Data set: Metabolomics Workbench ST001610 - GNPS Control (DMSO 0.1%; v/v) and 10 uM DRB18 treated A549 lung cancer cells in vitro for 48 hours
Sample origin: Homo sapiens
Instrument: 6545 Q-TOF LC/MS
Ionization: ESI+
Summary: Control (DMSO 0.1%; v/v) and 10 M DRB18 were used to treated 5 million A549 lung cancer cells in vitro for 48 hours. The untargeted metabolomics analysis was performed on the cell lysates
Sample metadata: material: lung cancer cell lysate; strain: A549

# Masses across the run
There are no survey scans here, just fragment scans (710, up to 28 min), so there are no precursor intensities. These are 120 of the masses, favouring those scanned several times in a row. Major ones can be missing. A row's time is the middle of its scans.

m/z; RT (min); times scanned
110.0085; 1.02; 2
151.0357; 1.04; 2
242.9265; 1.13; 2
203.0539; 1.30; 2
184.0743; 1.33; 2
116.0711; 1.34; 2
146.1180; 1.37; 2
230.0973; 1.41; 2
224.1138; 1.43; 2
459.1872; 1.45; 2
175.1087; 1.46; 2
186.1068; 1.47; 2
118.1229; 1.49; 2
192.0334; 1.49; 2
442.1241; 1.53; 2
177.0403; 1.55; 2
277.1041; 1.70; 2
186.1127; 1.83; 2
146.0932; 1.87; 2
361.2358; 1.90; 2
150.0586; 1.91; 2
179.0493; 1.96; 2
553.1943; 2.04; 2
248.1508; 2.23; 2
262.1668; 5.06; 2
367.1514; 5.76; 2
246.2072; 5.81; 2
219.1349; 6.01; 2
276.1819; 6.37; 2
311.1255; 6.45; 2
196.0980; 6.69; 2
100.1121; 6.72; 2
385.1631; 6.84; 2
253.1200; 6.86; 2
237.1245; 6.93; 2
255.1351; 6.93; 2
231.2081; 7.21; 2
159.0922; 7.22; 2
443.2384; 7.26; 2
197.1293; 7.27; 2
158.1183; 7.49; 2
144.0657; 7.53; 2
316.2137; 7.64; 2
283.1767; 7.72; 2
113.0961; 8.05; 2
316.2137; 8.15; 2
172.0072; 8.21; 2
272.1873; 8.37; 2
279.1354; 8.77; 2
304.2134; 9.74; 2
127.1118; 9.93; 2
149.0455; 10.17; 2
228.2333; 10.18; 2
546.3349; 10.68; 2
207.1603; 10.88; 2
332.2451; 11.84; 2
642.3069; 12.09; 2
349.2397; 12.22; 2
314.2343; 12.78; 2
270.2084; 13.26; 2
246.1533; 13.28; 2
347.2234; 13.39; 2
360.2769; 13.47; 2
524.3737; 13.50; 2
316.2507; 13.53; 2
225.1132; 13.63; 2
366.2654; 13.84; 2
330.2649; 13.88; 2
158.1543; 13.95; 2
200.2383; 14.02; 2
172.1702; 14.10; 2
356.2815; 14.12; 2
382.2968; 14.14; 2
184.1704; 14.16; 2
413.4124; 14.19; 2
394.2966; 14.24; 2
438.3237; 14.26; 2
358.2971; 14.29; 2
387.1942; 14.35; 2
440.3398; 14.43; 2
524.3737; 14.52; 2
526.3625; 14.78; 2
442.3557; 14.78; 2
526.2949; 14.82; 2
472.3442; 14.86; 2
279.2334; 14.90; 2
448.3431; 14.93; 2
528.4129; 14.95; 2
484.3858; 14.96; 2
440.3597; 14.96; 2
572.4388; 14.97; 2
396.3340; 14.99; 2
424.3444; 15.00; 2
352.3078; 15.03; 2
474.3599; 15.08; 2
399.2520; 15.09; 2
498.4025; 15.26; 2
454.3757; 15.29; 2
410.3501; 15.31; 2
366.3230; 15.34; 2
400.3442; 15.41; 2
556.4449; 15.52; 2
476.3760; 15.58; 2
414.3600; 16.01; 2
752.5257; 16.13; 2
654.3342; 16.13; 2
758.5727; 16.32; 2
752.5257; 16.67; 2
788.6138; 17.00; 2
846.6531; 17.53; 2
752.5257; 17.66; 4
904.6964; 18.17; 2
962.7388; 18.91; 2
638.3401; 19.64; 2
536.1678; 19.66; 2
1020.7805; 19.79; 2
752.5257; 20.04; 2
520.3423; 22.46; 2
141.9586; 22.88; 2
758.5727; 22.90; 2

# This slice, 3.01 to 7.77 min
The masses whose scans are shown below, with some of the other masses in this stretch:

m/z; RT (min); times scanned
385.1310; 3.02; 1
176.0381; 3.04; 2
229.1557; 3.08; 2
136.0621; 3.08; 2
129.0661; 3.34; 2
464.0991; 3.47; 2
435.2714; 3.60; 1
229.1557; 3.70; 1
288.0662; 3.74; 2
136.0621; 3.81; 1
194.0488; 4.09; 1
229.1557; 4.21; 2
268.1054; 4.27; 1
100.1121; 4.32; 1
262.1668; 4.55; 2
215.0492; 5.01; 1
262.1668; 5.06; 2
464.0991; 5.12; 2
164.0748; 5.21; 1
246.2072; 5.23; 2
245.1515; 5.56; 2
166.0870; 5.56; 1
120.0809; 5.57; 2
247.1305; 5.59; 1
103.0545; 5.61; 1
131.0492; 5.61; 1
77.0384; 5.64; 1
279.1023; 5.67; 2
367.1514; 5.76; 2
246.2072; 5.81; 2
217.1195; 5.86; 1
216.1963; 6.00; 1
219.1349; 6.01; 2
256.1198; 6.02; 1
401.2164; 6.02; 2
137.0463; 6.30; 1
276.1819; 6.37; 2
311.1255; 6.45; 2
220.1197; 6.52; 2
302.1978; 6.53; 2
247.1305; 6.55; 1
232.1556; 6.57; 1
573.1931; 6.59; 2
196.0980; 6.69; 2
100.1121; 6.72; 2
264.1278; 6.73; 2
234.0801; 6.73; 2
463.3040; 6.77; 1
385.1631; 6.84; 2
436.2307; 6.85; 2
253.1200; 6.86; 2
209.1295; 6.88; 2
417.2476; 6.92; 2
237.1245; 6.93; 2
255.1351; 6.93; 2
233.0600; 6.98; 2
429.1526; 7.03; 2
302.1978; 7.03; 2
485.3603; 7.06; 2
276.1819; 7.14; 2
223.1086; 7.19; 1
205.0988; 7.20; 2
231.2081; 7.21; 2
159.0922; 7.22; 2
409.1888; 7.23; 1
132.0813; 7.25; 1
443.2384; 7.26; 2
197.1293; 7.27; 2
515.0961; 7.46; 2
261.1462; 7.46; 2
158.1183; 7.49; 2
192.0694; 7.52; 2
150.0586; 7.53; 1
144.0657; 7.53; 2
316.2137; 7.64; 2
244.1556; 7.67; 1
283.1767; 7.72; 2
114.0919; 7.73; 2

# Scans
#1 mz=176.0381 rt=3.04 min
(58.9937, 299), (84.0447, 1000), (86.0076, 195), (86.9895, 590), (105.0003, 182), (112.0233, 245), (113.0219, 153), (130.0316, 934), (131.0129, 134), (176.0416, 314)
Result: Ion formula C6H10NO3S+; adduct and structure open. Confidence 0.98. Likely class: Carboxylic acids and derivatives. This scan alone may not settle the call.
Candidates, with the chance of each: 2-acetyl-1,3-thiazolidine-4-carboxylic acid, CC(=O)C1NC(C(=O)O)CS1 as [M+H]+, p=32% | 2-(1,2-dihydroxyethyl)-1,3-thiazolidine-4-carboxylic acid, O=C(O)C1CSC(C(O)CO)N1 as [M+H-H2O]+, p=4% | O=CCC1NC(C(=O)O)CS1 as [M+H]+ (in silico), p=3% | none of these, p=61%
Peak assignments: 84.0447 C4H6NO+ (C2H4O2S lost) | 86.9895 C3H3OS+ (C3H7NO2 lost) | 105.0003 C3H5O2S+ (C3H5NO lost) | 130.0316 C5H8NOS+ (CH2O2 lost)

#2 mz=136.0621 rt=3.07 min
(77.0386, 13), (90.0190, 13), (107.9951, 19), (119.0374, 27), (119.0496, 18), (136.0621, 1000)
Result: Ion formula C5H6N5+; adduct and structure open.

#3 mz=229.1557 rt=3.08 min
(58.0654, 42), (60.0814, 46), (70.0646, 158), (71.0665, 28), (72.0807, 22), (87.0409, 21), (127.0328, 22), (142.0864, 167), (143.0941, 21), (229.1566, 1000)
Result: Tentatively Tmap, CC(C(=O)N1CCCC1C(=O)[O-])[N+](C)(C)C (C11H21N2O3, [M]+). Confidence 0.67. Likely class: Carboxylic acids and derivatives.
Candidates for C11H20N2O3 [M]+, with the chance of each: Tmap, CC(C(=O)N1CCCC1C(=O)[O-])[N+](C)(C)C, p=67% | none of these, p=33%
Peak assignments: 58.0654 C3H8N+ | 60.0814 C3H10N+ | 70.0646 C4H8N+ | 72.0807 C4H10N+ | 142.0864 C7H12NO2+ (C4H9NO lost) | 229.1566 C11H21N2O3+ (precursor)

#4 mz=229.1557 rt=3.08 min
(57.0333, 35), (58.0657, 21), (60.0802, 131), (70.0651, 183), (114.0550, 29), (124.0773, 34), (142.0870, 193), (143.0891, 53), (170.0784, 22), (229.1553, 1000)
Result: Tentatively Tmap, CC(C(=O)N1CCCC1C(=O)[O-])[N+](C)(C)C (C11H21N2O3, [M]+). Confidence 0.68. Likely class: Carboxylic acids and derivatives.
Candidates for C11H20N2O3 [M]+, with the chance of each: Tmap, CC(C(=O)N1CCCC1C(=O)[O-])[N+](C)(C)C, p=68% | none of these, p=32%
Peak assignments: 57.0333 C3H5O+ | 58.0657 C3H8N+ | 60.0802 C3H10N+ | 70.0651 C4H8N+ | 114.0550 C5H8NO2+ | 142.0870 C7H12NO2+ (C4H9NO lost) | 229.1553 C11H21N2O3+ (precursor)

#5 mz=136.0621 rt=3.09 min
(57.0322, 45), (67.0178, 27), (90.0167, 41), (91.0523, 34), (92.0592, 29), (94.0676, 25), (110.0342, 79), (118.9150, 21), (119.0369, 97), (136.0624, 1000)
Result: Ion formula C5H6N5+; adduct and structure open.

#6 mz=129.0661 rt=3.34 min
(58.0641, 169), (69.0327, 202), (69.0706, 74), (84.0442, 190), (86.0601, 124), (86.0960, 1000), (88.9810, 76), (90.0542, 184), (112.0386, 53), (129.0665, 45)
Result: Ion formula C5H9N2O2+; adduct and structure open. This scan alone may not settle the call. Some main peaks are unassigned, so the spectrum may be mixed.

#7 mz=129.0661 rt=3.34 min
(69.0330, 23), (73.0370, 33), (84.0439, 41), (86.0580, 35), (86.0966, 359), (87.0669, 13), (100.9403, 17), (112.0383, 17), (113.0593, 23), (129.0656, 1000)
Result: Tentative composition C5H9N2O2+. This scan alone may not settle the call.

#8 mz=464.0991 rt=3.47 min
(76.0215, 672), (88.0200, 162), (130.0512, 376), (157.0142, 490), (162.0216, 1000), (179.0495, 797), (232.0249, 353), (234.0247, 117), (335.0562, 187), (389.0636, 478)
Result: Mass differences fit C2H5NO2 to 389.0636, C5H7NO3 to 335.0562. Formula: undetermined. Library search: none.

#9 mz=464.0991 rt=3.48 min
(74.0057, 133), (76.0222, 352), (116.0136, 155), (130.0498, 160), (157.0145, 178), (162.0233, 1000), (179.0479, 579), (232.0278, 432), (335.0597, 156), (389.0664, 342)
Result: Mass differences fit C2H5NO2 to 389.0664. Fragments with one fitting formula: 130.0498 C5H8NO3+. Formula: undetermined. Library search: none.

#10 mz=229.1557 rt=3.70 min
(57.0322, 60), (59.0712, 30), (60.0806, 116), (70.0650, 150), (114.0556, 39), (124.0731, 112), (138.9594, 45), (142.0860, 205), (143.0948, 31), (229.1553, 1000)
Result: Ion formula C11H21N2O3+; adduct and structure open. This scan alone may not settle the call. Confidence 0.96.
Peak assignments: 60.0806 C3H10N+ | 70.0650 C4H8N+ | 114.0556 C5H8NO2+ | 142.0860 C7H12NO2+ (C4H9NO lost) | 229.1553 C11H21N2O3+ (precursor)

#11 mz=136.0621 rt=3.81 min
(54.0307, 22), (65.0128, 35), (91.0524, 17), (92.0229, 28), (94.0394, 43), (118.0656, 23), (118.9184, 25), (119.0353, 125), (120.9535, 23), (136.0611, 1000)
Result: Ion formula C5H6N5+; adduct and structure open. This scan alone may not settle the call. Confidence 0.94.
Peak assignments: 65.0128 C3HN2+ (C2H5N3 lost) | 94.0394 C4H4N3+ (CH2N2 lost) | 119.0353 C5H3N4+ (NH3 lost) | 136.0611 C5H6N5+ (precursor)

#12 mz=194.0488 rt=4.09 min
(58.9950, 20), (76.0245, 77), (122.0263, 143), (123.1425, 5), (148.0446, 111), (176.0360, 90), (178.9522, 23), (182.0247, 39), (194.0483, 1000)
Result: Tentative composition C6H12NO4S+.

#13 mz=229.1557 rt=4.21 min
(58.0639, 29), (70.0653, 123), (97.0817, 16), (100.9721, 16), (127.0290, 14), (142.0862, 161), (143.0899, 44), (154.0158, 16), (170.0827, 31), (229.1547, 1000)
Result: Ion formula C11H21N2O3+; adduct and structure open. This scan alone may not settle the call. Confidence 0.96.
Peak assignments: 70.0653 C4H8N+ | 142.0862 C7H12NO2+ (C4H9NO lost) | 229.1547 C11H21N2O3+ (precursor)

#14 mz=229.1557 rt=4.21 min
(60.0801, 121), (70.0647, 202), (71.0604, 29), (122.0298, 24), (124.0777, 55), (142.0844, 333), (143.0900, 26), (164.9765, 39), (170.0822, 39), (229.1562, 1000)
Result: Ion formula C11H21N2O3+; adduct and structure open. This scan alone may not settle the call.

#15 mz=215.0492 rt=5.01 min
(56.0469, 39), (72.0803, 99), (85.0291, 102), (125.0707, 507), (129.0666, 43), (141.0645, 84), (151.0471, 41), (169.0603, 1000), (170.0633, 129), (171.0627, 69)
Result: Tentative composition C8H11N2O3S+. Confidence 0.80.
Peak assignments: 85.0291 C4H5O2+ | 125.0707 C6H9N2O+ (C2H2O2S lost) | 129.0666 C5H9N2O2+ (C3H2OS lost) | 169.0603 C7H9N2O3+ (CH2S lost)

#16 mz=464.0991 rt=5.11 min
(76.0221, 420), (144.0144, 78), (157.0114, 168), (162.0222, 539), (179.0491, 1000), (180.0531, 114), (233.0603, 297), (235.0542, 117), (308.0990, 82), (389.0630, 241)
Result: Mass differences fit C2H5NO2 to 389.0630. Candidate ion formulas, none certain: C16H22N3O11S+, score 0.41. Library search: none.

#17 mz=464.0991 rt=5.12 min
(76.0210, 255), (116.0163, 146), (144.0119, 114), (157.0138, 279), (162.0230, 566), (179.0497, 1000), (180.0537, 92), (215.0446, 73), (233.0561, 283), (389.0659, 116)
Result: Mass differences fit C2H5NO2 to 389.0659. Candidate ion formulas, none certain: C16H22N3O11S+, score 0.08. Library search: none.

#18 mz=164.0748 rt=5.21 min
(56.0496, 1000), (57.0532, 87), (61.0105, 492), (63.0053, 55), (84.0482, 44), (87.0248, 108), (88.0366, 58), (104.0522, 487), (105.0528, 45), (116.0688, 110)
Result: Mass differences fit C2H4O2 to 104.0522. Candidate ion formulas, none certain: C6H14NO2S+, score 0.55. The first would be C6H13NO2S as [M+H]+. Under C6H14NO2S+: fragments: 104.0522 C4H10NS+, 61.0105 C2H5S+, 56.0496 C3H6N+. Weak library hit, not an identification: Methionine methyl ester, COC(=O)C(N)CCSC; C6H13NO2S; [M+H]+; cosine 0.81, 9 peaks.

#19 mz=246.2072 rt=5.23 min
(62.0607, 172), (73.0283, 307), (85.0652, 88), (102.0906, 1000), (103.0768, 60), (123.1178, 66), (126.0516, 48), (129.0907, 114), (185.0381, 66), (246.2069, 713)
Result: Likely CC1(C)CC(OCCO)CC(C)(C)N1CCO (C13H27NO3, [M+H]+). Confidence 0.71.
Candidates for C13H27NO3 [M+H]+, with the chance of each: CC1(C)CC(OCCO)CC(C)(C)N1CCO, p=71% | 1,3-bis(2-hydroxyethyl)-2,2,6,6-tetramethylpiperidin-4-ol, CC1(C)CC(O)C(CCO)C(C)(C)N1CCO, p=3% | none of these, p=26%
Peak assignments: 62.0607 C2H8NO+ | 73.0283 C3H5O2+ | 85.0652 C5H9O+ | 102.0906 C5H12NO+ | 123.1178 C9H15+ | 129.0907 C7H13O2+ | 246.2069 C13H28NO3+ (precursor)

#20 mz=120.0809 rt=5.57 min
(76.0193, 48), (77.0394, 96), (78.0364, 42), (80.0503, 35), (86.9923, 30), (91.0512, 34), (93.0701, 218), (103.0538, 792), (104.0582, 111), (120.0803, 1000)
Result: Tentative composition C8H10N+. May be an in-source fragment. Confidence 0.82.
Peak assignments: 77.0394 C6H5+ (C2H5N lost) | 80.0503 C5H6N+ (C3H4 lost) | 93.0701 C7H9+ (HCN lost) | 103.0538 C8H7+ (NH3 lost) | 120.0803 C8H10N+ (precursor)

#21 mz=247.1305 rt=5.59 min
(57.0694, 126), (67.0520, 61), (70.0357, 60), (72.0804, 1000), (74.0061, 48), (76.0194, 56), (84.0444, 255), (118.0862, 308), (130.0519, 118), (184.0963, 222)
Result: Tentatively gamma-glutamylvaline, CC(C)C(NC(=O)CCC(N)C(=O)O)C(=O)O (C10H18N2O5, [M+H]+). Confidence 0.67. Likely class: Carboxylic acids and derivatives.
Candidates for C10H18N2O5 [M+H]+, with the chance of each: gamma-glutamylvaline, CC(C)C(NC(=O)CCC(N)C(=O)O)C(=O)O, p=67% | 2-amino-5-[[(1S)-1-carboxybutyl]amino]-5-oxopentanoic acid, CCCC(NC(=O)CCC(N)C(=O)O)C(=O)O, p=4% | none of these, p=29%
Peak assignments: 57.0694 C4H9+ | 72.0804 C4H10N+ | 84.0444 C4H6NO+ | 118.0862 C5H12NO2+ | 130.0519 C8H6N2+• | 184.0963 C9H14NO3+ (CH5NO2 lost)

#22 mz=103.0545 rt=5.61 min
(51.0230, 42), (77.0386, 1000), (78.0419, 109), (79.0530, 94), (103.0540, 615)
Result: Ion formula C8H7+; adduct and structure open. This scan alone may not settle the call. Confidence 0.98.
Peak assignments: 51.0230 C4H3+ (C4H4 lost) | 77.0386 C6H5+ (C2H2 lost) | 103.0540 C8H7+ (precursor)

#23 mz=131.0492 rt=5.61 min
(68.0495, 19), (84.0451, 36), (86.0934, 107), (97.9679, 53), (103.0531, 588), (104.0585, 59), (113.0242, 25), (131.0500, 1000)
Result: Ion formula C9H7O+; adduct and structure open. This scan alone may not settle the call.

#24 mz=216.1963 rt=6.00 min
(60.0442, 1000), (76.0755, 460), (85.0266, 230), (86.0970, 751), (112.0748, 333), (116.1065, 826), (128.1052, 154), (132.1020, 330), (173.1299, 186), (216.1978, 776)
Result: Candidate ion formulas, none certain: C12H26NO2+, score 0.59. Under C12H26NO2+: peaks explained: 132.1020 C6H14NO2+, 116.1065 C6H14NO+, 112.0748 C6H10NO+, 86.0970 C5H12N+, 76.0755 C3H10NO+, 60.0442 C2H6NO+. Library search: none.

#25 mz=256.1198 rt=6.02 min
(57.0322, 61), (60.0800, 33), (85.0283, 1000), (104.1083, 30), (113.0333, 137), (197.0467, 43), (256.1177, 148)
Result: Fragments with one fitting formula: 85.0283 C4H5O2+. Commonly read as 85.0283 (the acylcarnitine marker), though other structures fit. Candidate ion formulas, none certain: C12H18NO5+, score 0.42. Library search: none.

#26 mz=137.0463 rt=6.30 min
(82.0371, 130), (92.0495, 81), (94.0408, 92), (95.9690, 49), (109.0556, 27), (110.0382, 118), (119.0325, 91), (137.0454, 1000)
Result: Ion formula C5H5N4O+; adduct and structure open. This scan alone may not settle the call.

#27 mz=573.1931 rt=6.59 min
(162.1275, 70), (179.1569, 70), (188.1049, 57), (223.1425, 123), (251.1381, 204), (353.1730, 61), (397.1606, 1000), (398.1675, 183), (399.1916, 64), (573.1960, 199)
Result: Mass differences fit C6H8O6 to 397.1606. Fragments with one fitting formula: 162.1275 C11H16N+. Candidate ion formulas, none certain: C33H31N2NaO4P+, score 0.15. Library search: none.

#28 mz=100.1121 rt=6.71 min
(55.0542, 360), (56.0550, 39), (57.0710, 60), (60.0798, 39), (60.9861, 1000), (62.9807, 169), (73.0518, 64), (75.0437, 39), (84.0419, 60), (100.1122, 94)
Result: Ion formula C6H14N+; adduct and structure open. Some main peaks are unassigned, so the spectrum may be mixed.

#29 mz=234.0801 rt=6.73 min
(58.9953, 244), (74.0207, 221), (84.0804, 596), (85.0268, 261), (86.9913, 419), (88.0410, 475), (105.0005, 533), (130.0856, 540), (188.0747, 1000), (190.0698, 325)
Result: Ion C9H16NO4S+, likely [M+H]+ of C9H15NO4S; structure open. Confidence 0.92. Likely class: Carboxylic acids and derivatives. This scan alone may not settle the call.
Candidates for C9H15NO4S [M+H]+, with the chance of each: CC(C)CC1(C(=O)O)NC(C(=O)O)CS1 (in silico), p=16% | none of these, p=84%
Peak assignments: 58.9953 C2H3S+ | 84.0804 C5H10N+ | 105.0005 C3H5O2S+ | 130.0856 C6H12NO2+ | 188.0747 C8H14NO2S+ (CH2O2 lost)

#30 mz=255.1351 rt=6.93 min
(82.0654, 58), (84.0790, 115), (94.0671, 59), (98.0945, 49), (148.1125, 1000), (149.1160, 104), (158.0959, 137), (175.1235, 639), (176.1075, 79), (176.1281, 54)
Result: Tentatively pyrraline, NC(CCCCn1c(C=O)ccc1CO)C(=O)O (C12H18N2O4, [M+H]+). Confidence 0.68. Likely class: Carboxylic acids and derivatives.
Candidates for C12H18N2O4 [M+H]+, with the chance of each: pyrraline, NC(CCCCn1c(C=O)ccc1CO)C(=O)O, p=68% | NC(CCCCc1cc(CO)[nH]c1C=O)C(=O)O, p=4% | none of these, p=28%
Peak assignments: 82.0654 C5H8N+ | 148.1125 C10H14N+ | 158.0959 C11H12N+ | 175.1235 C11H15N2+ (CH4O4 lost) | 176.1075 C11H14NO+ (CH5NO3 lost)

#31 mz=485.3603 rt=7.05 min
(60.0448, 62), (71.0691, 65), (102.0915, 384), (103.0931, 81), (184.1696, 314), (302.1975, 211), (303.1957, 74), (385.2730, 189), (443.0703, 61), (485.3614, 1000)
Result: Tentative composition C26H49N2O6+. Confidence 0.78.
Candidates for C26H48N2O6 [M+H]+, with the chance of each: CC1(C)CC(OC(=O)CCC(=O)OC2CC(C)(C)N(CCO)C(C)(C)C2)CC(C)(C)N1CCO, p=23% | CC(O)N1C(C)(C)CC(OC(=O)CCC(=O)OC2CC(C)(C)N(C(C)O)C(C)(C)C2)CC1(C)C, p=13% | CCON1C(C)(C)CC(OC(=O)CCC(=O)OC2CC(C)(C)N(OCC)C(C)(C)C2)CC1(C)C, p=12% | none of these, p=52%
Peak assignments: 60.0448 C2H6NO+ | 102.0915 C5H12NO+ | 184.1696 C11H22NO+ | 302.1975 C15H28NO5+ | 385.2730 C25H37O3+ | 485.3614 C26H49N2O6+ (precursor)

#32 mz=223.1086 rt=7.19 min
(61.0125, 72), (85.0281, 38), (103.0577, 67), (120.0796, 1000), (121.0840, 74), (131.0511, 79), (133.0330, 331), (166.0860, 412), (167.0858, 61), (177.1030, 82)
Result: Tentative composition C11H15N2O3+. Another ion of the same compound would help confirm this.

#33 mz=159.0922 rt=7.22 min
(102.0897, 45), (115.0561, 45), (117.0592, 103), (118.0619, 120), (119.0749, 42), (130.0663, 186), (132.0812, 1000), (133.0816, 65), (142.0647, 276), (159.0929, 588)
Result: Ion C10H11N2+, likely [M+H]+ of C10H10N2; structure open. This scan alone may not settle the call. Confidence 0.90.
Candidates for C10H10N2 [M+H]+, with the chance of each: 1,2,3,4-tetrahydropyrrolo[2,3-b]indole, c1ccc2c3c([nH]c2c1)NCC3, p=26% | 4-(1H-pyridin-4-ylidene)-1H-pyridine, C1=CC(=C2C=CNC=C2)C=CN1, p=6% | 3-(aziridin-2-yl)-1H-indole, c1ccc2c(C3CN3)c[nH]c2c1, p=4% | 1,2,3,4-tetrahydropyrrolo[3,4-b]indole, c1ccc2c3c([nH]c2c1)CNC3, p=4% | 2-(1H-indol-3-yl)ethanimine, N=CCc1c[nH]c2ccccc12, p=3% | none of these, p=57%
Peak assignments: 130.0663 C9H8N+ (CH3N lost) | 132.0812 C9H10N+ (HCN lost) | 142.0647 C10H8N+ (NH3 lost) | 159.0929 C10H11N2+ (precursor)

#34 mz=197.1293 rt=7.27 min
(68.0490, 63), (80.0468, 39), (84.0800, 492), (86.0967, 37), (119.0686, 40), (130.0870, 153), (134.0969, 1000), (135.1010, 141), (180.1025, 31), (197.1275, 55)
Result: Tentatively alpha-Amino-1H-pyrrole-1-hexanoic acid, NC(CCCCn1cccc1)C(=O)O (C10H16N2O2, [M+H]+). Confidence 0.70. Likely class: Carboxylic acids and derivatives.
Candidates for C10H16N2O2 [M+H]+, with the chance of each: alpha-Amino-1H-pyrrole-1-hexanoic acid, NC(CCCCn1cccc1)C(=O)O, p=70% | none of these, p=30%
Peak assignments: 68.0490 C4H6N+ | 84.0800 C5H10N+ | 130.0870 C6H12NO2+ (C4H5N lost) | 134.0969 C9H12N+ (CH5NO2 lost) | 197.1275 C10H17N2O2+ (precursor)

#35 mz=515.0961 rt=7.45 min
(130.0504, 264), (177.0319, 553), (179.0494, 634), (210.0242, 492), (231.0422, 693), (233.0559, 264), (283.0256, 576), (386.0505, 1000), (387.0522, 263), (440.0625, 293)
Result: Mass differences fit C2H5NO2 to 440.0625, C5H7NO3 to 386.0505. Fragments with one fitting formula: 130.0504 C5H8NO3+. Formula: undetermined. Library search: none.

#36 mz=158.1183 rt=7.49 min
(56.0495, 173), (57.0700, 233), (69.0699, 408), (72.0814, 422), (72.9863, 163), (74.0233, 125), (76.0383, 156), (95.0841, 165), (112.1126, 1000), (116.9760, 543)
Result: Ion C8H16NO2+, likely [M+H]+ of C8H15NO2; structure open. Confidence 0.73. Likely class: Carboxylic acids and derivatives.
Peak assignments: 56.0495 C3H6N+ | 57.0700 C4H9+ | 69.0699 C5H9+ (C3H7NO2 lost) | 72.0814 C4H10N+ (C4H6O2 lost) | 74.0233 C2H4NO2+ (C6H12 lost) | 76.0383 C2H6NO2+ (C6H10 lost) | 112.1126 C7H14N+ (CH2O2 lost)

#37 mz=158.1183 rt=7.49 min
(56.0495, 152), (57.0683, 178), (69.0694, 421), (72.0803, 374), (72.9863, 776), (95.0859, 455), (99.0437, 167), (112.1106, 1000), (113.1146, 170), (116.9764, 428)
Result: Ion formula C8H16NO2+; adduct and structure open.

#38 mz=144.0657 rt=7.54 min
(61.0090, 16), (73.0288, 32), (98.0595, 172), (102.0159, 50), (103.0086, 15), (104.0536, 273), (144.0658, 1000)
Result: Ion formula C6H10NO3+; adduct and structure open. This scan alone may not settle the call.

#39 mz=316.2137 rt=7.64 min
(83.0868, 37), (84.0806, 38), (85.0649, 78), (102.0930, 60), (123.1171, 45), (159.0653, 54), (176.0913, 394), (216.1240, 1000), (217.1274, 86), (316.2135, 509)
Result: Tentatively COC(=O)CCC(=O)OCCN1C(C)(C)CC(O)CC1(C)C (C16H29NO5, [M+H]+). Confidence 0.62.
Candidates for C16H29NO5 [M+H]+, with the chance of each: COC(=O)CCC(=O)OCCN1C(C)(C)CC(O)CC1(C)C, p=62% | C=C(CC(=O)OC)OOCCN1C(C)(C)CC(O)CC1(C)C, p=6% | COC(=O)CCC(=O)OCCN1C(C)(C)CCC(O)C1(C)C, p=3% | none of these, p=29%
Peak assignments: 85.0649 C5H9O+ | 123.1171 C9H15+ | 159.0653 C7H11O4+ | 176.0913 C7H14NO4+ | 216.1240 C10H18NO4+ | 316.2135 C16H30NO5+ (precursor)

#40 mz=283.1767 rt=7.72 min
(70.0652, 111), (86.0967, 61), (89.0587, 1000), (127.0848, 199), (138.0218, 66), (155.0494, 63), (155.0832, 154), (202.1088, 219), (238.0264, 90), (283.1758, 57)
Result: Fragments with one fitting formula: 89.0587 C4H9O2+, 86.0967 C5H12N+, 70.0652 C4H8N+. Commonly read as 89.0587 (polyethylene glycol unit), though other structures fit. Formula: undetermined. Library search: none.

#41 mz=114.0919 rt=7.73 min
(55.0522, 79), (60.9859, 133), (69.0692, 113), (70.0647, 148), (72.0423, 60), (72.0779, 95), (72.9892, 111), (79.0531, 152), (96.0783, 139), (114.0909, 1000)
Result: Tentative composition C6H12NO+. This scan alone may not settle the call.

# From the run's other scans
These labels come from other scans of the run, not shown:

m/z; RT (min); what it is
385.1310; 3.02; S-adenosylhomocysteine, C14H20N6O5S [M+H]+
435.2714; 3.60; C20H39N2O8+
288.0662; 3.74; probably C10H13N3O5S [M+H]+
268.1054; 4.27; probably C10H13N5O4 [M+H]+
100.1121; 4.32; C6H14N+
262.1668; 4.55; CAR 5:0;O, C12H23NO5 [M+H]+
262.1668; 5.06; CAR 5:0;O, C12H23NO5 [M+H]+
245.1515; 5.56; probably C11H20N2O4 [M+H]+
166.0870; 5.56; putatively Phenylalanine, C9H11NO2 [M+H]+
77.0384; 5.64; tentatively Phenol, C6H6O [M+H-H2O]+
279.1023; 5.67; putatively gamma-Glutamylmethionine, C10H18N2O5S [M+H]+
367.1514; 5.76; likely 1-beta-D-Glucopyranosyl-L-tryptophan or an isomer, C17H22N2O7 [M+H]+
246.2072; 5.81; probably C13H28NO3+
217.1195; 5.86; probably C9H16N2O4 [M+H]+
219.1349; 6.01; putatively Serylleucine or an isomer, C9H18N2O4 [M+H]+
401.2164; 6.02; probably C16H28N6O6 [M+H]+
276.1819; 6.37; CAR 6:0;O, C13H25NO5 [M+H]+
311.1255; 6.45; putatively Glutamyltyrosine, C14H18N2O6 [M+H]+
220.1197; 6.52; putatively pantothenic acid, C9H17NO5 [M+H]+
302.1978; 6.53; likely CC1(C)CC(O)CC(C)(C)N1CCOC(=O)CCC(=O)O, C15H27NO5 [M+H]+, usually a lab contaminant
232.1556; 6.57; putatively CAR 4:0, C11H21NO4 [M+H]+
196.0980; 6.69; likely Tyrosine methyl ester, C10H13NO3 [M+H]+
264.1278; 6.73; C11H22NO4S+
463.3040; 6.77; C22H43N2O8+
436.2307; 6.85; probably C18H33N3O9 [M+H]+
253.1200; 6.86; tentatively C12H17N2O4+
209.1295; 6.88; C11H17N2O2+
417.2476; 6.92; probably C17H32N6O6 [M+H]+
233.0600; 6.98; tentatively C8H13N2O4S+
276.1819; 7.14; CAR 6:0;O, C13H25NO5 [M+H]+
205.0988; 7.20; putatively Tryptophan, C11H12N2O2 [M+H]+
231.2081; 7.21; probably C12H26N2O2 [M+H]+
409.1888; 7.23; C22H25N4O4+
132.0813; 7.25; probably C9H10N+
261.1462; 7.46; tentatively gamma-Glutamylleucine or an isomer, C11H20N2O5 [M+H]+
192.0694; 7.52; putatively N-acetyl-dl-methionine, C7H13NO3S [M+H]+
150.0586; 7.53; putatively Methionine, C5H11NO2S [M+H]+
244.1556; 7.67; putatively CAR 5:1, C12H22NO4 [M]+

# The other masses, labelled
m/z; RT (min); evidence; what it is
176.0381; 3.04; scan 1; probably C6H10NO3S+
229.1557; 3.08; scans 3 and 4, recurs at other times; tentatively Tmap, C11H21N2O3 [M]+ (perhaps background, or a peak's tail)
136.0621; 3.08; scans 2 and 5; probably C5H6N5+
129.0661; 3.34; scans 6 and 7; probably C5H9N2O2+ (the spectrum may be mixed)
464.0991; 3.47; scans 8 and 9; not assigned
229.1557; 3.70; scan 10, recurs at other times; probably C11H21N2O3+ (perhaps background, or a peak's tail)
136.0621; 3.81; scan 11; probably C5H6N5+
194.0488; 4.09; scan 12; tentatively C6H12NO4S+
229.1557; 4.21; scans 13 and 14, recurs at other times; probably C11H21N2O3+ (perhaps background, or a peak's tail)
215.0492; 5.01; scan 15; tentatively C8H11N2O3S+
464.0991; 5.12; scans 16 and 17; not assigned
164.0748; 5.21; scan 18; not assigned
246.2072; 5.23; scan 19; likely CC1(C)CC(OCCO)CC(C)(C)N1CCO, C13H27NO3 [M+H]+, usually a lab contaminant
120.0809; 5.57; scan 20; tentatively C8H10N+
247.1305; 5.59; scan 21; tentatively gamma-glutamylvaline, C10H18N2O5 [M+H]+
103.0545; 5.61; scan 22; probably C8H7+
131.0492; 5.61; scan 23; probably C9H7O+
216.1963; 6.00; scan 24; not assigned
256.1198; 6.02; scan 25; not assigned
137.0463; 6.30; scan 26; probably C5H5N4O+
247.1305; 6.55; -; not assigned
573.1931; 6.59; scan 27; not assigned
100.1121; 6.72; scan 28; probably C6H14N+ (the spectrum may be mixed)
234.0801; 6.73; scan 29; probably C9H15NO4S [M+H]+
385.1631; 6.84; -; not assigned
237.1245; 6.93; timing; probably [M+H-H2O]+ of the molecule that gives 255.1351 (tentatively pyrraline)
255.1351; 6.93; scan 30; tentatively pyrraline, C12H18N2O4 [M+H]+
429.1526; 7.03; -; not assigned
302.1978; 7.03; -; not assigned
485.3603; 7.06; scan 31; tentatively C26H49N2O6+
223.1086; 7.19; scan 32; tentatively C11H15N2O3+
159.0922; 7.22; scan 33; probably C10H10N2 [M+H]+
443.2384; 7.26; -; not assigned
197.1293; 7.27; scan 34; tentatively alpha-Amino-1H-pyrrole-1-hexanoic acid, C10H16N2O2 [M+H]+
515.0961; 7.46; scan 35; not assigned
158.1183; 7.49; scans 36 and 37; probably C8H15NO2 [M+H]+
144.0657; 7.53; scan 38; probably C6H10NO3+
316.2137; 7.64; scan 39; tentatively COC(=O)CCC(=O)OCCN1C(C)(C)CC(O)CC1(C)C, C16H29NO5 [M+H]+, usually a lab contaminant
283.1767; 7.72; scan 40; not assigned
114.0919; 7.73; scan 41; tentatively C6H12NO+

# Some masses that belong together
- At 6.93 min, 2 masses probably come from one molecule, tentatively pyrraline (C12H18N2O4): 255.1351 [M+H]+ and 237.1245 [M+H-H2O]+.